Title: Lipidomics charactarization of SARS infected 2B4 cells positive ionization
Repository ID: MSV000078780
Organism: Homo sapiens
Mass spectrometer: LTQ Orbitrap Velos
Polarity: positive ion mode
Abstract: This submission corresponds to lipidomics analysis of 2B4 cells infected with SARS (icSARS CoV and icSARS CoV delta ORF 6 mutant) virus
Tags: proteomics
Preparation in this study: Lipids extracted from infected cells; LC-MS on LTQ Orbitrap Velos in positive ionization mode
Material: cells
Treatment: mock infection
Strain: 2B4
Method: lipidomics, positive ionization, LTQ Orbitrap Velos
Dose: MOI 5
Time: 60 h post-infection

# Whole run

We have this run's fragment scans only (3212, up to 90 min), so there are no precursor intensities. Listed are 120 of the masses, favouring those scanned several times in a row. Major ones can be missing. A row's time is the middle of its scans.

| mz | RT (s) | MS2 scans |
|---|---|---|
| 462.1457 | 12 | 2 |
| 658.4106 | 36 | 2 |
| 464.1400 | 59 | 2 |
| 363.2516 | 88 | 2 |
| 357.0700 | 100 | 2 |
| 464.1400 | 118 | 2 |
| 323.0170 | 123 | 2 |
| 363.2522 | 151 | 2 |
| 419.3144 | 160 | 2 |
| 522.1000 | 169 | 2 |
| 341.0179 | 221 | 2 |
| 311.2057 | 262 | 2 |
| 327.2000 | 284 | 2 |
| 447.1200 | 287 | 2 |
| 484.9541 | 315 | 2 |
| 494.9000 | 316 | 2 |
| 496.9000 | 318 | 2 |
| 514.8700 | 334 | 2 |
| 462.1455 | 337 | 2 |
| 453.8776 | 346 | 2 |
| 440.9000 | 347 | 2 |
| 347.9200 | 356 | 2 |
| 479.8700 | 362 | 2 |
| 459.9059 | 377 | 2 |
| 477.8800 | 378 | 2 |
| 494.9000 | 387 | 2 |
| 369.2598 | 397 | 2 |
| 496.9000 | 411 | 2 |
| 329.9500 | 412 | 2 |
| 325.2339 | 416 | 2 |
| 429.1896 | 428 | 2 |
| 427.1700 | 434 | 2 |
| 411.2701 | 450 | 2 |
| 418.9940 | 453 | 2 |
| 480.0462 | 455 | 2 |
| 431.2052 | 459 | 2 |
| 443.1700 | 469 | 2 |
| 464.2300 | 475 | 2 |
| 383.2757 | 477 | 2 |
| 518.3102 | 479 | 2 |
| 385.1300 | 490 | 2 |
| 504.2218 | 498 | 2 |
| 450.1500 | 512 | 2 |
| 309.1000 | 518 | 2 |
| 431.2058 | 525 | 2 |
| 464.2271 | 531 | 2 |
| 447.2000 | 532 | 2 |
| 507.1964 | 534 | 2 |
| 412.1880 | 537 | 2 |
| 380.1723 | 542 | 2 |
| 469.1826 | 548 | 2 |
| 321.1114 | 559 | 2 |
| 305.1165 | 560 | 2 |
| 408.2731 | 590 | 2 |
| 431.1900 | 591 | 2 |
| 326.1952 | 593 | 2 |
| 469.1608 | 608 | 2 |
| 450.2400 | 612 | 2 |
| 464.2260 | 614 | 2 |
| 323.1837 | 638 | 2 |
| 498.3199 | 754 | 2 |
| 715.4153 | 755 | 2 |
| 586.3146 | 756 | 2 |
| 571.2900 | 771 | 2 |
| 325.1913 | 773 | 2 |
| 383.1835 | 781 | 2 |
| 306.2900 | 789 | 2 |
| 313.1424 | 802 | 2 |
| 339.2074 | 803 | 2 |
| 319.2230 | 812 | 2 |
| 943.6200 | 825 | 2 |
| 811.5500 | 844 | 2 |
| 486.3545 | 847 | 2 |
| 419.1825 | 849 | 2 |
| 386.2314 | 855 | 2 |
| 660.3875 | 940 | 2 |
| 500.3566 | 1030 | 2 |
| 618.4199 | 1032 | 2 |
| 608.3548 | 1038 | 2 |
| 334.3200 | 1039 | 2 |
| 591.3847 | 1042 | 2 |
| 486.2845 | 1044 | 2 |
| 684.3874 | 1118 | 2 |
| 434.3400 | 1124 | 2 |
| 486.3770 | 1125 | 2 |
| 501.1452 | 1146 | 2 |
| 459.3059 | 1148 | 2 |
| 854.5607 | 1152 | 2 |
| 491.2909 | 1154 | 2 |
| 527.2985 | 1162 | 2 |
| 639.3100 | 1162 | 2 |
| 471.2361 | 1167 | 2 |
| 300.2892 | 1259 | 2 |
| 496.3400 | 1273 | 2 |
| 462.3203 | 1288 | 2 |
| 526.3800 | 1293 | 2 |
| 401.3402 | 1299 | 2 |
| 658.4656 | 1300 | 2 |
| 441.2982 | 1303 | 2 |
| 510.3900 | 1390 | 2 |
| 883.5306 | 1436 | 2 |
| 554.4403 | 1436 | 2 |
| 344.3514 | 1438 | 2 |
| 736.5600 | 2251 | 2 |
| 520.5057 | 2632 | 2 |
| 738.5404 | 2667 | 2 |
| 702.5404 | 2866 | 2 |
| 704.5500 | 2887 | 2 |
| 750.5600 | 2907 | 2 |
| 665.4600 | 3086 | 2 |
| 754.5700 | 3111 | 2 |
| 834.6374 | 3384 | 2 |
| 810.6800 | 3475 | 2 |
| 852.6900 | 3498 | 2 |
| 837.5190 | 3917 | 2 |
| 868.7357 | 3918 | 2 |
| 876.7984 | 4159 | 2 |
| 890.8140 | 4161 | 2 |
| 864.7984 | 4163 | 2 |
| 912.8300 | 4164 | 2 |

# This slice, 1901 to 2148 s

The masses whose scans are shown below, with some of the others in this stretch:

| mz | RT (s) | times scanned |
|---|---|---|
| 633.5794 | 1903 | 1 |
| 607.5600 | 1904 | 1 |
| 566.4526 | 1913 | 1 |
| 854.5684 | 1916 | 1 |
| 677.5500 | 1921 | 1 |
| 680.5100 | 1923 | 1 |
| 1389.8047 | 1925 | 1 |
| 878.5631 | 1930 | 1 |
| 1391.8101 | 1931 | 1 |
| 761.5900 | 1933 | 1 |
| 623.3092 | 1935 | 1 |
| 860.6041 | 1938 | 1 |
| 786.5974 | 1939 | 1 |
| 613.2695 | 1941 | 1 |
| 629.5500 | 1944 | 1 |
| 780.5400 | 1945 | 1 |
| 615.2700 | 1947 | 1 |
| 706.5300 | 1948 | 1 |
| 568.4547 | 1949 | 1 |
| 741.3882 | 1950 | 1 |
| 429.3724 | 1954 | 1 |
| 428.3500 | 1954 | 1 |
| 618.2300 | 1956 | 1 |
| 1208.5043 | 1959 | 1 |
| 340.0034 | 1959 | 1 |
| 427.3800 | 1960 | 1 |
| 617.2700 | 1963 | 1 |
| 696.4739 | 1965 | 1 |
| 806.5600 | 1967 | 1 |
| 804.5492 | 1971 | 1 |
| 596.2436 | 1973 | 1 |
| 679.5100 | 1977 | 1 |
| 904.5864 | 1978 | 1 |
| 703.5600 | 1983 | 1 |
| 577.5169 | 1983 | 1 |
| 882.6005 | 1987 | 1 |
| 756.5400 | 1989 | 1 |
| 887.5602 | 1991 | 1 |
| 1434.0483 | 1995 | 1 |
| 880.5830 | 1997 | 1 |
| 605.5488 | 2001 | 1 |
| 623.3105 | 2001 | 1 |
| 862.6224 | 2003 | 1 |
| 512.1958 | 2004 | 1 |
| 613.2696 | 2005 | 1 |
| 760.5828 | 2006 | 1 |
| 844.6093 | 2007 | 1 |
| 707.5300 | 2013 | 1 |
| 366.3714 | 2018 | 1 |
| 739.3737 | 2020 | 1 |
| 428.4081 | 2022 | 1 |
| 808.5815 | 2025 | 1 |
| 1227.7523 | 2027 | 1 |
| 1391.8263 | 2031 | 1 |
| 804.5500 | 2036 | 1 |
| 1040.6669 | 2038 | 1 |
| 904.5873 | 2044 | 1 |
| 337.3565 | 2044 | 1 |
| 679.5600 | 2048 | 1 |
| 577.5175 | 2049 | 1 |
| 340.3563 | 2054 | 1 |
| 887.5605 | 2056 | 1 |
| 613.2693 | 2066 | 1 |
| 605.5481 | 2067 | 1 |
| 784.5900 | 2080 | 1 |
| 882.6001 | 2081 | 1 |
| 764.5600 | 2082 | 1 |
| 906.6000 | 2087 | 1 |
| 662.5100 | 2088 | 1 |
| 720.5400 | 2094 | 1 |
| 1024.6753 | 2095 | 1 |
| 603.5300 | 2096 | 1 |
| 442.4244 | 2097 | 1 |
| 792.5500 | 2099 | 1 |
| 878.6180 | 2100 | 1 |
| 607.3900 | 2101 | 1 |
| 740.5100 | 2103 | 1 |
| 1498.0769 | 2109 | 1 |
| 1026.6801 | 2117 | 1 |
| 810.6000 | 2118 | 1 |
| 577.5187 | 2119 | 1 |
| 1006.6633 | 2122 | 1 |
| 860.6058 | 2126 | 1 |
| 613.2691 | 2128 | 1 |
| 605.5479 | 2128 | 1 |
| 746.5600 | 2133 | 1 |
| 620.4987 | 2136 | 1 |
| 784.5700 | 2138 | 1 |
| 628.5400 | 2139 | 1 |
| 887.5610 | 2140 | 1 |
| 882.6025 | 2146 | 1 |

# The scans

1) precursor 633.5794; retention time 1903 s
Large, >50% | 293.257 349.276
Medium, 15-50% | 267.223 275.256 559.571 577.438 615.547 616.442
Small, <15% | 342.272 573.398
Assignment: Best ion formula, uncertain: C41H77O4+. This scan alone may not settle the call.

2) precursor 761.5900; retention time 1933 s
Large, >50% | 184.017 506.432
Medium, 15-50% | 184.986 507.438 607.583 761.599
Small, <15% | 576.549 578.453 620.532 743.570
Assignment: Best ion formula, uncertain: C42H83NO8P+. What was isolated is the M+1 isotope of that ion.

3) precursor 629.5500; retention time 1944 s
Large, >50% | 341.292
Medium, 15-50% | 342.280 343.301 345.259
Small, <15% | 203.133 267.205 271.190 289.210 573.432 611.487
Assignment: Best ion formula, uncertain: C41H73O4+. This scan alone may not settle the call. Much of the strong signal is not assigned to this ion.

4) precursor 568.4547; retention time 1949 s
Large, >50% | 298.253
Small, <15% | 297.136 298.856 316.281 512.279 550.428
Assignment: Ranked ion formulas (unconfirmed): C33H62NO6+ 0.25. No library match.

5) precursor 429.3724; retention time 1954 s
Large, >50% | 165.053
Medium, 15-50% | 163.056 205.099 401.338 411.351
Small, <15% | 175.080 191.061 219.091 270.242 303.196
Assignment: Best ion formula, uncertain: C29H49O2+. This scan alone may not settle the call. Much of the strong signal is not assigned to this ion.

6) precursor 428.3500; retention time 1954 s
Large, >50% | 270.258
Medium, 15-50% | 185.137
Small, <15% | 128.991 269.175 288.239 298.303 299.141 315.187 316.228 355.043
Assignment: Best ion formula, uncertain: C28H46NO2+. This scan alone may not settle the call. Much of the strong signal is not assigned to this ion.

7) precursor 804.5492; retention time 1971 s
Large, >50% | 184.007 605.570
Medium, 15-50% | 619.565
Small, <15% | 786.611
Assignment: Best ion formula, uncertain: C46H79NO8P+. This scan alone may not settle the call.

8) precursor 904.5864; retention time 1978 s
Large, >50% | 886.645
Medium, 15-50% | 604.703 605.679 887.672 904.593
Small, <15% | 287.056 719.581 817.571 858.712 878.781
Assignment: Assigned ions: 719.581 C44H79O7+, 287.056 C15H11O6+. Best ion formula, uncertain: C47H87NO13P+. Much of the strong signal is not assigned to this ion.

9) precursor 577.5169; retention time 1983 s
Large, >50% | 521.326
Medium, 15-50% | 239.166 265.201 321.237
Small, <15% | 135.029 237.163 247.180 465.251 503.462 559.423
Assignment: Ion formula C37H69O4+; adduct and structure open. This scan alone may not settle the call. Much of the strong signal is not assigned to this ion.

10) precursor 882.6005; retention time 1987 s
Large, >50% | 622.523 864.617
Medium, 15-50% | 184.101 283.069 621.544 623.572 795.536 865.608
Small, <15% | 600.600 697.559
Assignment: Best ion formula, uncertain: C52H85NO8P+. This scan alone may not settle the call.

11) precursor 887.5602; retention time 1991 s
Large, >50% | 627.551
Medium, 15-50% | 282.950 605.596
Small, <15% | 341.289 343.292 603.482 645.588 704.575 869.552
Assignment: C45H85NaO13P+; most likely C45H85O13P as [M+Na]+. No structure assigned. Class: Glycerophospholipids. This scan alone may not settle the call.

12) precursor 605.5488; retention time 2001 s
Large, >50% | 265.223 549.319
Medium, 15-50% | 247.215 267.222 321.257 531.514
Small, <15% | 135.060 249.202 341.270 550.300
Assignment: Ion formula C39H73O4+; adduct and structure open. This scan alone may not settle the call. Much of the strong signal is not assigned to this ion.

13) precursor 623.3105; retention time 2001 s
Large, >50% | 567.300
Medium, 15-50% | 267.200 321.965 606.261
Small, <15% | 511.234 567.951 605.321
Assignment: Best ion formula, uncertain: C38H43N2O6+. This scan alone may not settle the call.

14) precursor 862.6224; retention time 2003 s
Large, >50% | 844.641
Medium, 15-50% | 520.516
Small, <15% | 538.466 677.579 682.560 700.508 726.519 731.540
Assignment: Best ion formula, uncertain: C46H88NO13+. This scan alone may not settle the call. Much of the strong signal is not assigned to this ion.

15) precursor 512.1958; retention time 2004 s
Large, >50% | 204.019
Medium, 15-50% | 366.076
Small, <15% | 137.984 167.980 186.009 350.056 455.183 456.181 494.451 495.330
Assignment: Ion formula C20H34NO14+; adduct and structure open. This scan alone may not settle the call.

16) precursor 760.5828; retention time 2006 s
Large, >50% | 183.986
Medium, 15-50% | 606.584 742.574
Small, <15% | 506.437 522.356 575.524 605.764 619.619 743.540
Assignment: Losses from the precursor: H2O to 742.574. Best ion formula, uncertain: C42H83NO8P+. This scan alone may not settle the call.

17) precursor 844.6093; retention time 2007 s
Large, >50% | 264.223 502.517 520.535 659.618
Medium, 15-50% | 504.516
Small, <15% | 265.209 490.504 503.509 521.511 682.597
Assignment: Ion formula C46H86NO12+; adduct and structure open. This scan alone may not settle the call.

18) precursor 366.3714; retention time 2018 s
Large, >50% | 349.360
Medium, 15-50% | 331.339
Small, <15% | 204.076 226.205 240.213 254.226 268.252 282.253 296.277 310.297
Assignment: Ion formula C24H48NO+; adduct and structure open. This scan alone may not settle the call. Much of the strong signal is not assigned to this ion.

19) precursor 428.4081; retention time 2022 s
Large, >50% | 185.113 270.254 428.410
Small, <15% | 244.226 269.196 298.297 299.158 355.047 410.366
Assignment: Best ion formula, uncertain: C26H54NO3+. This scan alone may not settle the call.

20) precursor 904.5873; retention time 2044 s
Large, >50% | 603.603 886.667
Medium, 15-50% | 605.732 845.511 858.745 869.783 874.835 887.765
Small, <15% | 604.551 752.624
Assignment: Losses from the precursor: C3H9N to 845.511. Best ion formula, uncertain: C47H87NO13P+. This scan alone may not settle the call.

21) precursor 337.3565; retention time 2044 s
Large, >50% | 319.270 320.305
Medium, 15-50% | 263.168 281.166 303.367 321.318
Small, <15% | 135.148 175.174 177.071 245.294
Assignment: Best ion formula, uncertain: C22H45N2+. This scan alone may not settle the call. Much of the strong signal is not assigned to this ion.

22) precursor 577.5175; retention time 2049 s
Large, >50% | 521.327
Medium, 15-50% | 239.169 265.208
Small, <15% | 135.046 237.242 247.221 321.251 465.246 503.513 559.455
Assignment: Best ion formula, uncertain: C37H69O4+. This scan alone may not settle the call. Much of the strong signal is not assigned to this ion.

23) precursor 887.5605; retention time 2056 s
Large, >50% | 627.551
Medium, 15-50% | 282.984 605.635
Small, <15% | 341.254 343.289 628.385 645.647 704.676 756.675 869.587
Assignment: A weak lead: PI 38:4, C47H83O13P, [M+H]+. This scan alone may not settle the call.

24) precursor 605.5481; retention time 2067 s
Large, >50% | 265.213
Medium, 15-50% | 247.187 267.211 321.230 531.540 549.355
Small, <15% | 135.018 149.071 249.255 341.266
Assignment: C39H73O4+; most likely C39H74O5 as [M+H-H2O]+. No structure assigned. This scan alone may not settle the call.

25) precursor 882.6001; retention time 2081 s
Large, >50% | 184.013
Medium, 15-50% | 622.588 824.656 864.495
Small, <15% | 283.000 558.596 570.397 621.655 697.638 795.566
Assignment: A weak lead: PC 44:10, C52H84NO8P, [M+H]+. This scan alone may not settle the call.

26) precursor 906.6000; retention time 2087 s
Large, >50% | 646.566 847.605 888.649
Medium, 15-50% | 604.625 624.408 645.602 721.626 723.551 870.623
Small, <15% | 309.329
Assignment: Best ion formula, uncertain: C47H89NO13P+.

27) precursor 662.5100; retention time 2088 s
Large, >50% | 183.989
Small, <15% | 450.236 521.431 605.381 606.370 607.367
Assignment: Best ion formula, uncertain: C36H73NO7P+. This scan alone may not settle the call.

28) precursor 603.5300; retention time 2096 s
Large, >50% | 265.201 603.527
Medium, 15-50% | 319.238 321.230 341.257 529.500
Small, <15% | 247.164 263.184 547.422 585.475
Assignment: Best ion formula, uncertain: C39H71O4+. This scan alone may not settle the call. Much of the strong signal is not assigned to this ion.

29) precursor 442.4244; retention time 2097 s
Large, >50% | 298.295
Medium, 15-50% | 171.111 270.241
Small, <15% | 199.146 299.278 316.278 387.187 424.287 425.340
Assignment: Best ion formula, uncertain: C27H56NO3+. This scan alone may not settle the call. Much of the strong signal is not assigned to this ion.

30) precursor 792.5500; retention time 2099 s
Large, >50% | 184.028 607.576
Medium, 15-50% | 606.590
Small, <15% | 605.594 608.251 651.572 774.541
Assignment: Best ion formula, uncertain: C45H79NO8P+.

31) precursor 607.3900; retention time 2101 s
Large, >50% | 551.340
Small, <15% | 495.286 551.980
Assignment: Best ion formula, uncertain: C38H56O4P+. This scan alone may not settle the call.

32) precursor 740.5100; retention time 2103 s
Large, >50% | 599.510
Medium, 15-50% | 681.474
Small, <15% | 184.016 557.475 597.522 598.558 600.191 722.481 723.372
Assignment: Best ion formula, uncertain: C41H73NO8P+. What was isolated is the M+2 isotope of that ion.

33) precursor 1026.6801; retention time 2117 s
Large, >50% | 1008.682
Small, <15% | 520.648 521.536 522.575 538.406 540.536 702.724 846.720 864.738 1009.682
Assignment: Best ion formula, uncertain: C52H98NO18+. What was isolated is the M+2 isotope of that ion.

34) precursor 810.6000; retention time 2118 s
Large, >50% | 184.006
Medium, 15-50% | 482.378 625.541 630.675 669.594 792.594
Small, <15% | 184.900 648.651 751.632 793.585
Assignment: Losses from the precursor: H2O to 792.594. A weak lead: PC 38:4, C46H84NO8P, [M+H]+. This scan alone may not settle the call.

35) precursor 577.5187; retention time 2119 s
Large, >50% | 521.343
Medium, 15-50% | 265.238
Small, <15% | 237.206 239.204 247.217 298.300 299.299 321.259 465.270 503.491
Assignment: Best ion formula, uncertain: C37H69O4+. This scan alone may not settle the call. Much of the strong signal is not assigned to this ion.

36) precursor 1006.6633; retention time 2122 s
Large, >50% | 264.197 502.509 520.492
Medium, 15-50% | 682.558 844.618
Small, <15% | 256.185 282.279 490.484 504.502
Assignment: Losses from the precursor: C6H10O5 to 844.618, C12H20O10 to 682.558. C52H96NO17+; most likely C52H97NO18 as [M+H-H2O]+. No structure assigned. This scan alone may not settle the call.

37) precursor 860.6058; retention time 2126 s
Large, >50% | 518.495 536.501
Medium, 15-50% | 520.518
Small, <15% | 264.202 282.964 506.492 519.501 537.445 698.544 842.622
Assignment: Losses from the precursor: C12H20O10 to 536.501. Assigned ions: 536.501 C34H66NO3+, 518.495 C34H64NO2+, 506.492 C33H64NO2+. Likely the lipid Hex2Cer 34:2;O2 (C46H85NO13, [M+H]+).

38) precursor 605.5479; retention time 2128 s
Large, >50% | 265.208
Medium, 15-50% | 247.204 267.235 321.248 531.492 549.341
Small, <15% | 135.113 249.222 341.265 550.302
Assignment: Best ion formula, uncertain: C39H73O4+. This scan alone may not settle the call. Much of the strong signal is not assigned to this ion.

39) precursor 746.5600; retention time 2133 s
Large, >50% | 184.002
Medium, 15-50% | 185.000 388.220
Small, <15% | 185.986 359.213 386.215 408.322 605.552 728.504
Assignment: Ranked ion formulas (unconfirmed): C41H81NO8P+ 0.25. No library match.

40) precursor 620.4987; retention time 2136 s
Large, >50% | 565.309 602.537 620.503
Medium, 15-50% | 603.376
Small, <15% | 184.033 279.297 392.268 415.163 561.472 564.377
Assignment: Ion formula C34H71NO6P+; adduct and structure open. This scan alone may not settle the call.

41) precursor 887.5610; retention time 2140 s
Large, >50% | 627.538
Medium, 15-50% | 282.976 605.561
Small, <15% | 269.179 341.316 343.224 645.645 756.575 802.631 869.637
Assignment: A weak lead: PI 38:4, C47H83O13P, [M+H]+. This scan alone may not settle the call.

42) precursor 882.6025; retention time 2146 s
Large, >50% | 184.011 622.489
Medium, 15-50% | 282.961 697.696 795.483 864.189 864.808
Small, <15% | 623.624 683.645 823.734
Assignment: Best ion formula, uncertain: C52H85NO8P+. This scan alone may not settle the call.

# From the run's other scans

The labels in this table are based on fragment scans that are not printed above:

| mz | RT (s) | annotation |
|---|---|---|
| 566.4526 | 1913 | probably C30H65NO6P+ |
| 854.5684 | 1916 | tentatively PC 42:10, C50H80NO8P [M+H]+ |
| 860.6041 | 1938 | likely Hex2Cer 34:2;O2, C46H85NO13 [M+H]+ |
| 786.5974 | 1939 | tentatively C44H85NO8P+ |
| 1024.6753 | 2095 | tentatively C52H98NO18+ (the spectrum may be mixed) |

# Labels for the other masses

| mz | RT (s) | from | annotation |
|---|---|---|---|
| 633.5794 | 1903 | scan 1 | tentatively C41H77O4+ |
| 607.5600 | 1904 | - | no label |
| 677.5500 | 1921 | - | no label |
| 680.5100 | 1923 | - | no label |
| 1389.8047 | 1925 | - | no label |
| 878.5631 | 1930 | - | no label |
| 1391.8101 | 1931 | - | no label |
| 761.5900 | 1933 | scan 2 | perhaps an isotope peak of C42H83NO8P+ |
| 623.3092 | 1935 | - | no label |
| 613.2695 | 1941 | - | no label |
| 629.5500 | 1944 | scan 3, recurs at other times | tentatively C41H73O4+ (the spectrum may be mixed) (perhaps background, or a peak's tail) |
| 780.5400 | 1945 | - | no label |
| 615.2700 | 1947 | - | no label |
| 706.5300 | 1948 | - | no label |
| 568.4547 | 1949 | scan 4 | no label |
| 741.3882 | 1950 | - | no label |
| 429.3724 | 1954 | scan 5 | tentatively C29H49O2+ (the spectrum may be mixed) |
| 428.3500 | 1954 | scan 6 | tentatively C28H46NO2+ (the spectrum may be mixed) |
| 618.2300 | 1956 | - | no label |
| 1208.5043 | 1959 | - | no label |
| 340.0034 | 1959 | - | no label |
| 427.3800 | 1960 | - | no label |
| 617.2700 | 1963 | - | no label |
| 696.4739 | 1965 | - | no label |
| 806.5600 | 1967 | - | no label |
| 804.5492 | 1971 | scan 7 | tentatively C46H79NO8P+ |
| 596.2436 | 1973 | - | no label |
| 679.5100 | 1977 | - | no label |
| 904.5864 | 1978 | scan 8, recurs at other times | tentatively C47H87NO13P+ (the spectrum may be mixed) (perhaps background, or a peak's tail) |
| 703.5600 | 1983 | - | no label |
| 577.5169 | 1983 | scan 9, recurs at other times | probably C37H69O4+ (the spectrum may be mixed) (perhaps background, or a peak's tail) |
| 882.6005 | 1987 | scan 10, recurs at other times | tentatively C52H85NO8P+ (perhaps background, or a peak's tail) |
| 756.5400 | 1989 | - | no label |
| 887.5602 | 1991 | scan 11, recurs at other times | probably C45H85O13P [M+Na]+ (perhaps background, or a peak's tail) |
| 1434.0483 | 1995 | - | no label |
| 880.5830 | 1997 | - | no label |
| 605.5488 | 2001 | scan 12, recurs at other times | probably C39H73O4+ (the spectrum may be mixed) (perhaps background, or a peak's tail) |
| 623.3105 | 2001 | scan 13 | tentatively C38H43N2O6+ |
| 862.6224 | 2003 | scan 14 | tentatively C46H88NO13+ (the spectrum may be mixed) |
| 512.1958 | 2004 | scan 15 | probably C20H34NO14+ |
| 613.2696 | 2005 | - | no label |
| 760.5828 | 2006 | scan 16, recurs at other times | tentatively C42H83NO8P+ (perhaps background, or a peak's tail) |
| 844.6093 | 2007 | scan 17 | probably C46H86NO12+ |
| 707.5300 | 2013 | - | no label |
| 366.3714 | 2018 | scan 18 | probably C24H48NO+ (the spectrum may be mixed) |
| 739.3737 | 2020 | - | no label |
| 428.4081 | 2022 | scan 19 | tentatively C26H54NO3+ |
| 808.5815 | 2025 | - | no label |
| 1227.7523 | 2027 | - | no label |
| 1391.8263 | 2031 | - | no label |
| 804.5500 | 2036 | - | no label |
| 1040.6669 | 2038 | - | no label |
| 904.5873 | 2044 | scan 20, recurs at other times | tentatively C47H87NO13P+ (perhaps background, or a peak's tail) |
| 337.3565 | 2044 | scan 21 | tentatively C22H45N2+ (the spectrum may be mixed) |
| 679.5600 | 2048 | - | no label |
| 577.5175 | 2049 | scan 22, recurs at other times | tentatively C37H69O4+ (the spectrum may be mixed) (perhaps background, or a peak's tail) |
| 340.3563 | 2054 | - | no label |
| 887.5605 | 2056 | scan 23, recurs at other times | tentatively PI 38:4, C47H83O13P [M+H]+ (perhaps background, or a peak's tail) |
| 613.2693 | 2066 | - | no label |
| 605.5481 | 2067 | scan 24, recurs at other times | probably C39H74O5 [M+H-H2O]+ (perhaps background, or a peak's tail) |
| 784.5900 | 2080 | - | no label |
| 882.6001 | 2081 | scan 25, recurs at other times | tentatively PC 44:10, C52H84NO8P [M+H]+ (perhaps background, or a peak's tail) |
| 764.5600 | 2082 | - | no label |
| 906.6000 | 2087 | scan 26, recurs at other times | tentatively C47H89NO13P+ (perhaps background, or a peak's tail) |
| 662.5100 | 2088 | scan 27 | tentatively C36H73NO7P+ |
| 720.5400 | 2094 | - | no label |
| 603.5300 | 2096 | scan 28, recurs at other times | tentatively C39H71O4+ (the spectrum may be mixed) (perhaps background, or a peak's tail) |
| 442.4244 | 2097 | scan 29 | tentatively C27H56NO3+ (the spectrum may be mixed) |
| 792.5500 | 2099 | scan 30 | tentatively C45H79NO8P+ |
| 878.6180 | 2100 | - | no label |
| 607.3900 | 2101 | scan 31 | tentatively C38H56O4P+ |
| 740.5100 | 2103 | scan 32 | perhaps an isotope peak of C41H73NO8P+ |
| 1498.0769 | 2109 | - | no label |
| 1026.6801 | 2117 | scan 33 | perhaps an isotope peak of C52H98NO18+ |
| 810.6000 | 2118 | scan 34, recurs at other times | tentatively PC 38:4, C46H84NO8P [M+H]+ (perhaps background, or a peak's tail) |
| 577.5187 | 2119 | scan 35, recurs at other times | tentatively C37H69O4+ (the spectrum may be mixed) (perhaps background, or a peak's tail) |
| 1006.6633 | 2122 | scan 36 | probably C52H97NO18 [M+H-H2O]+ |
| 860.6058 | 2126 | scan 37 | likely Hex2Cer 34:2;O2, C46H85NO13 [M+H]+ |
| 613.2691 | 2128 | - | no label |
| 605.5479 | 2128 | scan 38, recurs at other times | tentatively C39H73O4+ (the spectrum may be mixed) (perhaps background, or a peak's tail) |
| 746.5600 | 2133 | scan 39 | no label |
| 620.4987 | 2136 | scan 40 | probably C34H71NO6P+ |
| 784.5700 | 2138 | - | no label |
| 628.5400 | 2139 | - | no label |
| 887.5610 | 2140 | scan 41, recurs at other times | tentatively PI 38:4, C47H83O13P [M+H]+ (perhaps background, or a peak's tail) |
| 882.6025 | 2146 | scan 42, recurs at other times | tentatively C52H85NO8P+ (perhaps background, or a peak's tail) |